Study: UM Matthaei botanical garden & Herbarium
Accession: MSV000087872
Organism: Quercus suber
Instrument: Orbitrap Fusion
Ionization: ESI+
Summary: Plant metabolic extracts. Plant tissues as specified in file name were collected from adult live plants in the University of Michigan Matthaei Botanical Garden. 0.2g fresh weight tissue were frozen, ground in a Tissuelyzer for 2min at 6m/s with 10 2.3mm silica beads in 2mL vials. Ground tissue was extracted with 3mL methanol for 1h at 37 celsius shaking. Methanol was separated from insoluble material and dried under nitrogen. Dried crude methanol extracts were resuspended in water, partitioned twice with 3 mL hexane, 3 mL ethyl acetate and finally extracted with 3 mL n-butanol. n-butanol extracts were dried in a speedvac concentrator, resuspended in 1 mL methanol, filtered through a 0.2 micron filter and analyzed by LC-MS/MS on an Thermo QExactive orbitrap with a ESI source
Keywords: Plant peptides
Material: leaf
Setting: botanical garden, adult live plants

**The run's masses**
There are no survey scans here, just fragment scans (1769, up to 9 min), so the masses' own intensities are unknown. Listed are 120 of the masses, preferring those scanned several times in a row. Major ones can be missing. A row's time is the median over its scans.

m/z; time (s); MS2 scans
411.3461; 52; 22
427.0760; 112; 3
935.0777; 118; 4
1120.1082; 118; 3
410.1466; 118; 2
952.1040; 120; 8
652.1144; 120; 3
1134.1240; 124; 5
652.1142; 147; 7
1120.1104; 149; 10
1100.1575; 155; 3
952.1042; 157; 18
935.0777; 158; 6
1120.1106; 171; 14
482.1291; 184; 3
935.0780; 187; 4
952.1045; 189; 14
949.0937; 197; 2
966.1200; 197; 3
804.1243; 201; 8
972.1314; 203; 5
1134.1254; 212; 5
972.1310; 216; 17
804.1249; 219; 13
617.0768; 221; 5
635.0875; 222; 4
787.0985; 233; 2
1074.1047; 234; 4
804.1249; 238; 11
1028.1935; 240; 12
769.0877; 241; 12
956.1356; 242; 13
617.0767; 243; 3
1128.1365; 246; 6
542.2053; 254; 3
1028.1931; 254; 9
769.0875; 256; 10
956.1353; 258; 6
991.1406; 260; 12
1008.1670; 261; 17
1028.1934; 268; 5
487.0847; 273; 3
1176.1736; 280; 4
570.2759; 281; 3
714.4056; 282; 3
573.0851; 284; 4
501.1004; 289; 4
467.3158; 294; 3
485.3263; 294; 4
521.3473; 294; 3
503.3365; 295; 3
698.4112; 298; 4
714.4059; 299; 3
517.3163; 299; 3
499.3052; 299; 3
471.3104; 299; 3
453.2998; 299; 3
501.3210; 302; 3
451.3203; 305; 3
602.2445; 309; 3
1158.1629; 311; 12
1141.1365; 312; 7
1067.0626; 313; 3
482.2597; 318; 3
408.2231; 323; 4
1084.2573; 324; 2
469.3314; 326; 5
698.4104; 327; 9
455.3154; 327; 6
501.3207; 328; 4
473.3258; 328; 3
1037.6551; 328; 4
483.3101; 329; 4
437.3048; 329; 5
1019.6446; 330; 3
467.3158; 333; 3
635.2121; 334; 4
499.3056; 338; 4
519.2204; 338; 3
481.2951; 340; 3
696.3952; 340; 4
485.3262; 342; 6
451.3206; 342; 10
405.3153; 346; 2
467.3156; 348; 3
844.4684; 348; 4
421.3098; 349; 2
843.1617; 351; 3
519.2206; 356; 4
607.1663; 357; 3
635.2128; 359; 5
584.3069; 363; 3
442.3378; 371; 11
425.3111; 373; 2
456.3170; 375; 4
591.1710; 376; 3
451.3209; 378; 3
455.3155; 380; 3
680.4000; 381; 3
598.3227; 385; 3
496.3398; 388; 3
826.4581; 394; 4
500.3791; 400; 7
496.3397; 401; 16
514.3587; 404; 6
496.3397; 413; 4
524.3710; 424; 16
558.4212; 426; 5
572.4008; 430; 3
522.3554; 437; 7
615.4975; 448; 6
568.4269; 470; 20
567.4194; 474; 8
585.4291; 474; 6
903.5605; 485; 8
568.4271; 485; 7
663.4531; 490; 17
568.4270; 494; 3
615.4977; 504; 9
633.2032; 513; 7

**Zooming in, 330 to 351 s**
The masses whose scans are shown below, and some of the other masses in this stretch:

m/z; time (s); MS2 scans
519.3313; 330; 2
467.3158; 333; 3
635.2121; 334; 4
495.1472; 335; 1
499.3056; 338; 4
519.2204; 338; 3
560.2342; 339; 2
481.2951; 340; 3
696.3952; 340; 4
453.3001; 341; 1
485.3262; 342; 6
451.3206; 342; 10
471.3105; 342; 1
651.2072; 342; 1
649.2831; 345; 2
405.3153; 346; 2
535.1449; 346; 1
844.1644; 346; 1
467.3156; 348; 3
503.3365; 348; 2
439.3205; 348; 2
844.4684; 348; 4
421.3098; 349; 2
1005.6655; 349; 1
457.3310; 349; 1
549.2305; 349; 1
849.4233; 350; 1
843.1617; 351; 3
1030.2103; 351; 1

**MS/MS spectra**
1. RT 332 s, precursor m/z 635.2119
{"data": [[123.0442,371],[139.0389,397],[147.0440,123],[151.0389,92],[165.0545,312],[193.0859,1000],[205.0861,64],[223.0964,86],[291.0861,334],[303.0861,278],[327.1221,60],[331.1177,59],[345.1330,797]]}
Ion C34H35O12+, likely [M+H]+ of C34H34O12; structure open. Estimated probability 0.99. Likely class: Flavonoids.
Fragment ions: m/z 123.0442 C7H7O2+; m/z 139.0389 C7H7O3+; m/z 147.0440 C9H7O2+; m/z 151.0389 C8H7O3+; m/z 165.0545 C9H9O3+; m/z 193.0859 C11H13O3+; m/z 205.0861 C12H13O3+; m/z 223.0964 C12H15O4+; m/z 291.0861 C15H15O6+; m/z 303.0861 C16H15O6+; m/z 327.1221 C19H19O5+; m/z 331.1177 C18H19O6+; m/z 345.1330 C19H21O6+

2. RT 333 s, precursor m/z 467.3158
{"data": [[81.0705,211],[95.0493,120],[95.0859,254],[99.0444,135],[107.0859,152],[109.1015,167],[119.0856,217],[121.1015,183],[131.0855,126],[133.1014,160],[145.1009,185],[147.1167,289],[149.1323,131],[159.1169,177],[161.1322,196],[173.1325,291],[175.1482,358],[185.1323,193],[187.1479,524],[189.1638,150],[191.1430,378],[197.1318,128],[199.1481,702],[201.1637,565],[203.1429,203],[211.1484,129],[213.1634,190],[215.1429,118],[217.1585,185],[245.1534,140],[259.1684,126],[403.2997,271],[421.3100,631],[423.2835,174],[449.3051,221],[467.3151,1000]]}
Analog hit: Asiatic Acid | CC1CCC2(C(=O)O)CCC3(C)C(=CCC4C5(C)CC(O)C(O)C(C)(CO)C5CCC43C)C2C1C | [M+H-H2O]+ | delta -4.0313 | -H4. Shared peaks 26, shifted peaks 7. Ion formula C30H43O4+. The formula is firmer than the structure.
Fragment ions: m/z 81.0705 C6H9+; m/z 95.0859 C7H11+; m/z 107.0859 C8H11+; m/z 109.1015 C8H13+; m/z 119.0856 C9H11+; m/z 121.1015 C9H13+; m/z 131.0855 C10H11+; m/z 133.1014 C10H13+; m/z 145.1009 C11H13+; m/z 147.1167 C11H15+; m/z 149.1323 C11H17+; m/z 159.1169 C12H15+; m/z 161.1322 C12H17+; m/z 173.1325 C13H17+; m/z 175.1482 C13H19+; m/z 185.1323 C14H17+; m/z 187.1479 C14H19+; m/z 189.1638 C14H21+; m/z 191.1430 C13H19O+; m/z 197.1318 C15H17+; m/z 199.1481 C15H19+; m/z 201.1637 C15H21+; m/z 211.1484 C16H19+; m/z 213.1634 C16H21+; m/z 215.1429 C15H19O+; m/z 403.2997 C29H39O+ (loss of CH2O2 + H2O); m/z 421.3100 C29H41O2+ (loss of CH2O2); m/z 449.3051 C30H41O3+ (loss of H2O); m/z 467.3151 C30H43O4+ (precursor)

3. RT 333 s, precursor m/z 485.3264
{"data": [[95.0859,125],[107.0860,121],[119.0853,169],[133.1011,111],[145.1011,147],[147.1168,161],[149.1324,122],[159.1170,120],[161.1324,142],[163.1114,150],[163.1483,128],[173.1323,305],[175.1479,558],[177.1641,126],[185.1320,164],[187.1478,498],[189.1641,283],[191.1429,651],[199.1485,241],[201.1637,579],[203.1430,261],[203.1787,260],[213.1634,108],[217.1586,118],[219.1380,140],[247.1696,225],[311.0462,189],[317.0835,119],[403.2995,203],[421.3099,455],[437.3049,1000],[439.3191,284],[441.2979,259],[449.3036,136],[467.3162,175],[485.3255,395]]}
Ion formula C30H45O5+; adduct and structure open. Estimated probability 1.00. Likely class: Prenol lipids.
Fragment ions: m/z 95.0859 C7H11+; m/z 107.0860 C8H11+; m/z 119.0853 C9H11+; m/z 133.1011 C10H13+; m/z 145.1011 C11H13+; m/z 147.1168 C11H15+; m/z 149.1324 C11H17+; m/z 159.1170 C12H15+; m/z 161.1324 C12H17+; m/z 163.1114 C11H15O+; m/z 163.1483 C12H19+; m/z 173.1323 C13H17+; m/z 175.1479 C13H19+; m/z 177.1641 C13H21+; m/z 185.1320 C14H17+; m/z 187.1478 C14H19+; m/z 189.1641 C14H21+; m/z 191.1429 C13H19O+; m/z 199.1485 C15H19+; m/z 201.1637 C15H21+; m/z 203.1430 C14H19O+; m/z 203.1787 C15H23+; m/z 213.1634 C16H21+; m/z 217.1586 C15H21O+; m/z 219.1380 C14H19O2+; m/z 247.1696 C16H23O2+; m/z 403.2995 C29H39O+; m/z 421.3099 C29H41O2+ (loss of CH2O2 + H2O); m/z 437.3049 C29H41O3+ (loss of CH4O2); m/z 467.3162 C30H43O4+ (loss of H2O); m/z 485.3255 C30H45O5+ (precursor)

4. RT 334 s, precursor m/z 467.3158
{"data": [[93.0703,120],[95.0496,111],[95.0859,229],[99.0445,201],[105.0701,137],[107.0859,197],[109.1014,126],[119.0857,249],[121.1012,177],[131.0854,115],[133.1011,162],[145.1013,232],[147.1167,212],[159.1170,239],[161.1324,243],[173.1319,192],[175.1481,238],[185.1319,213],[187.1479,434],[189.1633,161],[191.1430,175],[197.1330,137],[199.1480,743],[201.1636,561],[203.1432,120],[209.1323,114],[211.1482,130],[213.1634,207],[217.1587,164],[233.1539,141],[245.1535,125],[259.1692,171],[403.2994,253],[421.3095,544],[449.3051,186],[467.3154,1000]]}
Ion formula C30H43O4+; adduct and structure open. Estimated probability 1.00.
Fragment ions: m/z 93.0703 C7H9+; m/z 95.0496 C6H7O+; m/z 95.0859 C7H11+; m/z 99.0445 C5H7O2+; m/z 105.0701 C8H9+; m/z 107.0859 C8H11+; m/z 109.1014 C8H13+; m/z 119.0857 C9H11+; m/z 121.1012 C9H13+; m/z 131.0854 C10H11+; m/z 133.1011 C10H13+; m/z 145.1013 C11H13+; m/z 147.1167 C11H15+; m/z 159.1170 C12H15+; m/z 161.1324 C12H17+; m/z 173.1319 C13H17+; m/z 175.1481 C13H19+; m/z 185.1319 C14H17+; m/z 187.1479 C14H19+; m/z 189.1633 C14H21+; m/z 191.1430 C13H19O+; m/z 197.1330 C15H17+; m/z 199.1480 C15H19+; m/z 201.1636 C15H21+; m/z 203.1432 C14H19O+; m/z 209.1323 C16H17+; m/z 211.1482 C16H19+; m/z 213.1634 C16H21+; m/z 217.1587 C15H21O+; m/z 233.1539 C15H21O2+; m/z 245.1535 C16H21O2+; m/z 259.1692 C17H23O2+; m/z 403.2994 C29H39O+ (loss of CH2O2 + H2O); m/z 421.3095 C29H41O2+ (loss of CH2O2); m/z 449.3051 C30H41O3+ (loss of H2O); m/z 467.3154 C30H43O4+ (precursor)

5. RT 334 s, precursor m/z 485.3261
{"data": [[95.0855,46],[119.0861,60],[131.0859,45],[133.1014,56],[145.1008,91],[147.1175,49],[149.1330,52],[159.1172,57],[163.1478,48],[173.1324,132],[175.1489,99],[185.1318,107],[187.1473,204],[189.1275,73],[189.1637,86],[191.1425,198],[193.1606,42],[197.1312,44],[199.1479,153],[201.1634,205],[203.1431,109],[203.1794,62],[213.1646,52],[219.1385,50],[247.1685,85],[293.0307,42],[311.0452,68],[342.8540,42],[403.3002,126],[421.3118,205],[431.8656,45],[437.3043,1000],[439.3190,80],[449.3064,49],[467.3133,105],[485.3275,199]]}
Ion formula C30H45O5+; adduct and structure open. Estimated probability 1.00. Likely class: Prenol lipids.
Fragment ions: m/z 95.0855 C7H11+; m/z 119.0861 C9H11+; m/z 131.0859 C10H11+; m/z 133.1014 C10H13+; m/z 145.1008 C11H13+; m/z 147.1175 C11H15+; m/z 149.1330 C11H17+; m/z 159.1172 C12H15+; m/z 163.1478 C12H19+; m/z 173.1324 C13H17+; m/z 175.1489 C13H19+; m/z 185.1318 C14H17+; m/z 187.1473 C14H19+; m/z 189.1275 C13H17O+; m/z 189.1637 C14H21+; m/z 191.1425 C13H19O+; m/z 199.1479 C15H19+; m/z 201.1634 C15H21+; m/z 203.1431 C14H19O+; m/z 203.1794 C15H23+; m/z 213.1646 C16H21+; m/z 219.1385 C14H19O2+; m/z 247.1685 C16H23O2+; m/z 403.3002 C29H39O+; m/z 437.3043 C29H41O3+ (loss of CH4O2); m/z 449.3064 C30H41O3+ (loss of 2 H2O); m/z 485.3275 C30H45O5+ (precursor)

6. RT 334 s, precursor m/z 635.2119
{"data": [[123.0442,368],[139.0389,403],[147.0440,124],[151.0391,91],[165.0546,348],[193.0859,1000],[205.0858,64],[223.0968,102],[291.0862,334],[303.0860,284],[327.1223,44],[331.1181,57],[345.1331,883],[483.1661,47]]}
Ion C34H35O12+, likely [M+H]+ of C34H34O12; structure open. Estimated probability 0.99. Likely class: Flavonoids.
Fragment ions: m/z 123.0442 C7H7O2+; m/z 139.0389 C7H7O3+; m/z 147.0440 C9H7O2+; m/z 151.0391 C8H7O3+; m/z 165.0546 C9H9O3+; m/z 193.0859 C11H13O3+; m/z 205.0858 C12H13O3+; m/z 223.0968 C12H15O4+; m/z 291.0862 C15H15O6+; m/z 303.0860 C16H15O6+; m/z 327.1223 C19H19O5+; m/z 331.1181 C18H19O6+; m/z 345.1331 C19H21O6+; m/z 483.1661 C26H27O9+

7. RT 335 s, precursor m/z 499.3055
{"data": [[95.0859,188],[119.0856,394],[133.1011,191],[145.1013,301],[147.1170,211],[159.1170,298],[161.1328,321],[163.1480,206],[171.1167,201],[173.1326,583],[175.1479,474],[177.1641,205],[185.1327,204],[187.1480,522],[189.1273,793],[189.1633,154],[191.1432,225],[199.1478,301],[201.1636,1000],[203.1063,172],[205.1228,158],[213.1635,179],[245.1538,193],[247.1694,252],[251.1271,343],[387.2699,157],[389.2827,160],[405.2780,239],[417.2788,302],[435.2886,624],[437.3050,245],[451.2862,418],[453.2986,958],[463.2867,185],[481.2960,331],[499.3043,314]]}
Ion formula C30H43O6+; adduct and structure open. Estimated probability 1.00.
Fragment ions: m/z 95.0859 C7H11+; m/z 119.0856 C9H11+; m/z 133.1011 C10H13+; m/z 145.1013 C11H13+; m/z 147.1170 C11H15+; m/z 159.1170 C12H15+; m/z 161.1328 C12H17+; m/z 163.1480 C12H19+; m/z 171.1167 C13H15+; m/z 173.1326 C13H17+; m/z 175.1479 C13H19+; m/z 177.1641 C13H21+; m/z 185.1327 C14H17+; m/z 187.1480 C14H19+; m/z 189.1273 C13H17O+; m/z 189.1633 C14H21+; m/z 191.1432 C13H19O+; m/z 199.1478 C15H19+; m/z 201.1636 C15H21+; m/z 203.1063 C13H15O2+; m/z 205.1228 C13H17O2+; m/z 213.1635 C16H21+; m/z 245.1538 C16H21O2+; m/z 247.1694 C16H23O2+; m/z 251.1271 C14H19O4+; m/z 405.2780 C28H37O2+ (loss of C2H6O4); m/z 417.2788 C29H37O2+; m/z 435.2886 C29H39O3+ (loss of CH2O2 + H2O); m/z 437.3050 C29H41O3+ (loss of CH2O3); m/z 481.2960 C30H41O5+ (loss of H2O); m/z 499.3043 C30H43O6+ (precursor)

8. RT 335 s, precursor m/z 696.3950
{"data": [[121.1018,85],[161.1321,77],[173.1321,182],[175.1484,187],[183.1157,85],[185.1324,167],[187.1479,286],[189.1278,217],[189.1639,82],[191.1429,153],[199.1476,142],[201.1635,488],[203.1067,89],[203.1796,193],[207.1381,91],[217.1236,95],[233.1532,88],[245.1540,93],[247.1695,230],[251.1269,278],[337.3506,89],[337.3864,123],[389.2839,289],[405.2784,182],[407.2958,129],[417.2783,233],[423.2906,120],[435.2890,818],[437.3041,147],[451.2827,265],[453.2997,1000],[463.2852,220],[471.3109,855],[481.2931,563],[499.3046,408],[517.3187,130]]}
Ion C36H58NO12+, likely [M+NH4]+ of C36H54O12; structure open. Estimated probability 0.98. Likely class: Prenol lipids.
Fragment ions: m/z 121.1018 C9H13+; m/z 161.1321 C12H17+; m/z 173.1321 C13H17+; m/z 175.1484 C13H19+; m/z 185.1324 C14H17+; m/z 187.1479 C14H19+; m/z 189.1278 C13H17O+; m/z 189.1639 C14H21+; m/z 191.1429 C13H19O+; m/z 199.1476 C15H19+; m/z 201.1635 C15H21+; m/z 203.1067 C13H15O2+; m/z 203.1796 C15H23+; m/z 207.1381 C13H19O2+; m/z 233.1532 C15H21O2+; m/z 245.1540 C16H21O2+; m/z 247.1695 C16H23O2+; m/z 251.1269 C14H19O4+; m/z 407.2958 C28H39O2+; m/z 423.2906 C28H39O3+; m/z 437.3041 C29H41O3+; m/z 453.2997 C29H41O4+; m/z 471.3109 C29H43O5+; m/z 499.3046 C30H43O6+; m/z 517.3187 C33H43NO4+•

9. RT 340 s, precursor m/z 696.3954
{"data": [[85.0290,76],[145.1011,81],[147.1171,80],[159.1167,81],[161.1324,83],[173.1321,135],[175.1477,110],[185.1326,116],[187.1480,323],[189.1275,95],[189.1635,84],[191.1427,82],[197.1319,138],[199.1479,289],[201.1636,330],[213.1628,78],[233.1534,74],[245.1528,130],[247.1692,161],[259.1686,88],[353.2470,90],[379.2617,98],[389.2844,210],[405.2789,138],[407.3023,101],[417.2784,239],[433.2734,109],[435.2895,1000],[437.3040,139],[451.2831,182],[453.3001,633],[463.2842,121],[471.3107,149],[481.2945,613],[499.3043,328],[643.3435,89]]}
Ion C36H58NO12+, likely [M+NH4]+ of C36H54O12; structure open. Estimated probability 0.99. Likely class: Prenol lipids.
Fragment ions: m/z 85.0290 C4H5O2+; m/z 145.1011 C11H13+; m/z 147.1171 C11H15+; m/z 159.1167 C12H15+; m/z 161.1324 C12H17+; m/z 173.1321 C13H17+; m/z 175.1477 C13H19+; m/z 185.1326 C14H17+; m/z 187.1480 C14H19+; m/z 189.1275 C13H17O+; m/z 189.1635 C14H21+; m/z 191.1427 C13H19O+; m/z 197.1319 C15H17+; m/z 199.1479 C15H19+; m/z 201.1636 C15H21+; m/z 233.1534 C15H21O2+; m/z 245.1528 C16H21O2+; m/z 247.1692 C16H23O2+; m/z 259.1686 C17H23O2+; m/z 353.2470 C24H33O2+; m/z 407.3023 C24H41NO4+•; m/z 437.3040 C29H41O3+; m/z 453.3001 C29H41O4+; m/z 471.3107 C29H43O5+; m/z 499.3043 C30H43O6+

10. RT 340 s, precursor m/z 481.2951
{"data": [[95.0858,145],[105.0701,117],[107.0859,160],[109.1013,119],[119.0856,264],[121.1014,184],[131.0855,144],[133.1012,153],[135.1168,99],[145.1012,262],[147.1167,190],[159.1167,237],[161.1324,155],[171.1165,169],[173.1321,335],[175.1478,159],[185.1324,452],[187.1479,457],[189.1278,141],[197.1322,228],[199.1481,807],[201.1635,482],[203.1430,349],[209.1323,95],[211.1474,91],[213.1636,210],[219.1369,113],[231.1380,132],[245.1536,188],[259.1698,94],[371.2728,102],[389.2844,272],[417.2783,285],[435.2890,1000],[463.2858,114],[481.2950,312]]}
Ion formula C30H41O5+; adduct and structure open. Estimated probability 0.99.
Fragment ions: m/z 95.0858 C7H11+; m/z 105.0701 C8H9+; m/z 107.0859 C8H11+; m/z 109.1013 C8H13+; m/z 119.0856 C9H11+; m/z 121.1014 C9H13+; m/z 131.0855 C10H11+; m/z 133.1012 C10H13+; m/z 135.1168 C10H15+; m/z 145.1012 C11H13+; m/z 147.1167 C11H15+; m/z 159.1167 C12H15+; m/z 161.1324 C12H17+; m/z 171.1165 C13H15+; m/z 173.1321 C13H17+; m/z 175.1478 C13H19+; m/z 185.1324 C14H17+; m/z 187.1479 C14H19+; m/z 189.1278 C13H17O+; m/z 197.1322 C15H17+; m/z 199.1481 C15H19+; m/z 201.1635 C15H21+; m/z 203.1430 C14H19O+; m/z 209.1323 C16H17+; m/z 211.1474 C16H19+; m/z 213.1636 C16H21+; m/z 231.1380 C15H19O2+; m/z 245.1536 C16H21O2+; m/z 259.1698 C17H23O2+; m/z 371.2728 C28H35+; m/z 389.2844 C28H37O+ (loss of C2H4O4); m/z 417.2783 C29H37O2+ (loss of CH2O2 + H2O); m/z 435.2890 C29H39O3+ (loss of CH2O2); m/z 463.2858 C30H39O4+ (loss of H2O); m/z 481.2950 C30H41O5+ (precursor)

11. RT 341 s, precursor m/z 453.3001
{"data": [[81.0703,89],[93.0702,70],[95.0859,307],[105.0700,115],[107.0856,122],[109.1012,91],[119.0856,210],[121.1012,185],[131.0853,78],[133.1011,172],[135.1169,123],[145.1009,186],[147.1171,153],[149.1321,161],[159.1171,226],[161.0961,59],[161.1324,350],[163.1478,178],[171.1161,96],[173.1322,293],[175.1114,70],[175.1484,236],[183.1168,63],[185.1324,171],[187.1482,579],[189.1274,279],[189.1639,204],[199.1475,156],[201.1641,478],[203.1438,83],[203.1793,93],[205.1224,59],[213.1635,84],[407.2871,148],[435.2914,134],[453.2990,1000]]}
Ion formula C29H41O4+; adduct and structure open. Estimated probability 1.00.
Fragment ions: m/z 81.0703 C6H9+; m/z 93.0702 C7H9+; m/z 95.0859 C7H11+; m/z 105.0700 C8H9+; m/z 107.0856 C8H11+; m/z 109.1012 C8H13+; m/z 119.0856 C9H11+; m/z 121.1012 C9H13+; m/z 131.0853 C10H11+; m/z 133.1011 C10H13+; m/z 135.1169 C10H15+; m/z 145.1009 C11H13+; m/z 147.1171 C11H15+; m/z 149.1321 C11H17+; m/z 159.1171 C12H15+; m/z 161.0961 C11H13O+; m/z 161.1324 C12H17+; m/z 163.1478 C12H19+; m/z 171.1161 C13H15+; m/z 173.1322 C13H17+; m/z 175.1114 C12H15O+; m/z 175.1484 C13H19+; m/z 183.1168 C14H15+; m/z 185.1324 C14H17+; m/z 187.1482 C14H19+; m/z 189.1274 C13H17O+; m/z 189.1639 C14H21+; m/z 199.1475 C15H19+; m/z 201.1641 C15H21+; m/z 203.1438 C14H19O+; m/z 203.1793 C15H23+; m/z 205.1224 C13H17O2+; m/z 213.1635 C16H21+; m/z 453.2990 C29H41O4+ (precursor)

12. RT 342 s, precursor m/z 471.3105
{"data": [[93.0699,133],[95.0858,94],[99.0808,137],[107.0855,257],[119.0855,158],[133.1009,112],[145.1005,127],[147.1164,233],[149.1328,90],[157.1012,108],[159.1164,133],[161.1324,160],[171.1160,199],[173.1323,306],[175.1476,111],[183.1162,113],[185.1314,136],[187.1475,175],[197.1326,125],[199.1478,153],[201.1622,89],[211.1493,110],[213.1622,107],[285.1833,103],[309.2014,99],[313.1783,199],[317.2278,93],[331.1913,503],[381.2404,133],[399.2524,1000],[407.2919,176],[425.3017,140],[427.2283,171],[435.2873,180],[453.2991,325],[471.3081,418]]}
Ion formula C29H43O5+; adduct and structure open. Estimated probability 1.00.
Fragment ions: m/z 93.0699 C7H9+; m/z 95.0858 C7H11+; m/z 99.0808 C6H11O+; m/z 107.0855 C8H11+; m/z 119.0855 C9H11+; m/z 133.1009 C10H13+; m/z 145.1005 C11H13+; m/z 147.1164 C11H15+; m/z 149.1328 C11H17+; m/z 157.1012 C12H13+; m/z 159.1164 C12H15+; m/z 161.1324 C12H17+; m/z 171.1160 C13H15+; m/z 173.1323 C13H17+; m/z 175.1476 C13H19+; m/z 183.1162 C14H15+; m/z 187.1475 C14H19+; m/z 197.1326 C15H17+; m/z 199.1478 C15H19+; m/z 331.1913 C20H27O4+; m/z 399.2524 C25H35O4+ (loss of C4H8O); m/z 453.2991 C29H41O4+ (loss of H2O); m/z 471.3081 C29H43O5+ (precursor)

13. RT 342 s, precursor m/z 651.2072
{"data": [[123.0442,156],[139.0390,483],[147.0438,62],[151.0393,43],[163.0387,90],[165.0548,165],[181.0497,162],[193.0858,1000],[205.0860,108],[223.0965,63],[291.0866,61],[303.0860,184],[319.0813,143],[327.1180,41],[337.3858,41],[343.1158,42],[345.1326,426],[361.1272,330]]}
Ion C34H35O13+, likely [M+H]+ of C34H34O13; structure open. Estimated probability 0.99. Likely class: Flavonoids.
Fragment ions: m/z 123.0442 C7H7O2+; m/z 139.0390 C7H7O3+; m/z 147.0438 C9H7O2+; m/z 151.0393 C8H7O3+; m/z 163.0387 C9H7O3+; m/z 165.0548 C9H9O3+; m/z 181.0497 C9H9O4+; m/z 193.0858 C11H13O3+; m/z 205.0860 C12H13O3+; m/z 223.0965 C12H15O4+; m/z 291.0866 C15H15O6+; m/z 303.0860 C16H15O6+; m/z 319.0813 C16H15O7+; m/z 345.1326 C19H21O6+

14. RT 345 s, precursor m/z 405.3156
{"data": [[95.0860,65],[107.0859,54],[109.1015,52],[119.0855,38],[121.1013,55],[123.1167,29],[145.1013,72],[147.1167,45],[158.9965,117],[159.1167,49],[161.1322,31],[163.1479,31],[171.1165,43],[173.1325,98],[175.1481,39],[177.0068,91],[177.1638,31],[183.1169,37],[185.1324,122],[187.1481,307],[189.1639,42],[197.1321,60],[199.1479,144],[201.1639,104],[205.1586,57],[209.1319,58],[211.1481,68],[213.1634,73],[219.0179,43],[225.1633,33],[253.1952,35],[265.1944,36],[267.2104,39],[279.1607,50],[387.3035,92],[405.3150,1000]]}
Tentative composition C29H41O+. Estimated probability 0.76.
Fragment ions: m/z 95.0860 C7H11+; m/z 107.0859 C8H11+; m/z 109.1015 C8H13+; m/z 119.0855 C9H11+; m/z 121.1013 C9H13+; m/z 123.1167 C9H15+; m/z 145.1013 C11H13+; m/z 147.1167 C11H15+; m/z 159.1167 C12H15+; m/z 161.1322 C12H17+; m/z 163.1479 C12H19+; m/z 171.1165 C13H15+; m/z 173.1325 C13H17+; m/z 175.1481 C13H19+; m/z 177.1638 C13H21+; m/z 183.1169 C14H15+; m/z 185.1324 C14H17+; m/z 187.1481 C14H19+; m/z 189.1639 C14H21+; m/z 197.1321 C15H17+; m/z 199.1479 C15H19+; m/z 201.1639 C15H21+; m/z 205.1586 C14H21O+; m/z 209.1319 C16H17+; m/z 211.1481 C16H19+; m/z 213.1634 C16H21+; m/z 225.1633 C17H21+; m/z 253.1952 C19H25+; m/z 265.1944 C20H25+; m/z 267.2104 C20H27+; m/z 405.3150 C29H41O+ (precursor)

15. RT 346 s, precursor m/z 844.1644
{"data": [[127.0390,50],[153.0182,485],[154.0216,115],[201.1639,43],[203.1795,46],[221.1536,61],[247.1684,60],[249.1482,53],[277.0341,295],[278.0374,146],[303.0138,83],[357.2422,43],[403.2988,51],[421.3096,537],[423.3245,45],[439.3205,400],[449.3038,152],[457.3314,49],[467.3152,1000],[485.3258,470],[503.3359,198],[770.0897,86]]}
Tentative composition C38H35O22+. What was isolated is the M+1 isotope of that ion.

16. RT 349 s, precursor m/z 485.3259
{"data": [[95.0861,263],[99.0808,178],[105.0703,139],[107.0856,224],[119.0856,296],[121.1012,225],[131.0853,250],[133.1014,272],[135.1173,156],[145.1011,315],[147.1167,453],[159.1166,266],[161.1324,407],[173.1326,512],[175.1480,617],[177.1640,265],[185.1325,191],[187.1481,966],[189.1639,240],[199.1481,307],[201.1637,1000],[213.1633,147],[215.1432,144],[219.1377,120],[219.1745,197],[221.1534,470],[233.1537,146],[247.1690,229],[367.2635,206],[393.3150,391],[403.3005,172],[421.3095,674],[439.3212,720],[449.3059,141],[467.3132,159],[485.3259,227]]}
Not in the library, but it fragments like ilexgeninA (CC1CCC2(C(=O)O)CCC3(C)C(=CCC4C5(C)CCC(O)C(C)(C(=O)O)C5CCC43C)C2C1(C)O) offset by -18.0106 = -H2O. 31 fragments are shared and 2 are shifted. Ion formula C30H45O5+. Most simply water lost: an anhydro form, or an in-source dehydration ion of the same compound, position undetermined. The scaffold is a hypothesis.
Fragment ions: m/z 95.0861 C7H11+; m/z 105.0703 C8H9+; m/z 107.0856 C8H11+; m/z 119.0856 C9H11+; m/z 121.1012 C9H13+; m/z 131.0853 C10H11+; m/z 133.1014 C10H13+; m/z 135.1173 C10H15+; m/z 145.1011 C11H13+; m/z 147.1167 C11H15+; m/z 159.1166 C12H15+; m/z 161.1324 C12H17+; m/z 173.1326 C13H17+; m/z 175.1480 C13H19+; m/z 177.1640 C13H21+; m/z 185.1325 C14H17+; m/z 187.1481 C14H19+; m/z 189.1639 C14H21+; m/z 199.1481 C15H19+; m/z 201.1637 C15H21+; m/z 213.1633 C16H21+; m/z 219.1377 C14H19O2+; m/z 219.1745 C15H23O+; m/z 221.1534 C14H21O2+; m/z 247.1690 C16H23O2+; m/z 393.3150 C28H41O+ (loss of C2H4O4); m/z 403.3005 C29H39O+; m/z 421.3095 C29H41O2+ (loss of CH2O2 + H2O); m/z 439.3212 C29H43O3+ (loss of CH2O2); m/z 449.3059 C30H41O3+ (loss of 2 H2O); m/z 485.3259 C30H45O5+ (precursor)

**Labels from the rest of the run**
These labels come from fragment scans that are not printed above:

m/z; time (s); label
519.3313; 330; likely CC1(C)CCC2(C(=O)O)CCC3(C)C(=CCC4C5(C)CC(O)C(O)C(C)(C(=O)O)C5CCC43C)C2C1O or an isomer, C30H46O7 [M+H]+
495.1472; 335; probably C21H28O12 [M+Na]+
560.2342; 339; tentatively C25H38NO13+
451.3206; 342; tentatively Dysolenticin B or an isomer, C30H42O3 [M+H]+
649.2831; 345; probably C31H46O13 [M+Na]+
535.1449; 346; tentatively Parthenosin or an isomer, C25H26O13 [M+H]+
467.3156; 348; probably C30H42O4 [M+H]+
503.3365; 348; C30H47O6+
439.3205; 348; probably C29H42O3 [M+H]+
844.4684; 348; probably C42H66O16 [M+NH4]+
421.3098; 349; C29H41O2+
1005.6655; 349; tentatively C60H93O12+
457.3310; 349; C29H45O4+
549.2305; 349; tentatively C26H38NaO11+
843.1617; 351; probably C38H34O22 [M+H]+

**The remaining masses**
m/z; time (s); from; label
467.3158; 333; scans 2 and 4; C30H43O4+
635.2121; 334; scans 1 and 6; probably C34H34O12 [M+H]+
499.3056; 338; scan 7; C30H43O6+
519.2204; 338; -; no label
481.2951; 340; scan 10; C30H41O5+
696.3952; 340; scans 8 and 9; probably C36H54O12 [M+NH4]+
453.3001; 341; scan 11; C29H41O4+
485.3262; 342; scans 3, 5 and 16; C30H45O5+
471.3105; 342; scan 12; C29H43O5+
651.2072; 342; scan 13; probably C34H34O13 [M+H]+
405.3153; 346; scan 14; tentatively C29H41O+
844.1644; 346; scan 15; perhaps an isotope peak of C38H35O22+
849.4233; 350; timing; probably [M+Na]+ of the molecule that gives 844.4684 (C42H66O16)
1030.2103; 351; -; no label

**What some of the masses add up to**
- At 348 s, 2 masses probably come from one molecule, C42H66O16: 844.4684 [M+NH4]+ and 849.4233 [M+Na]+.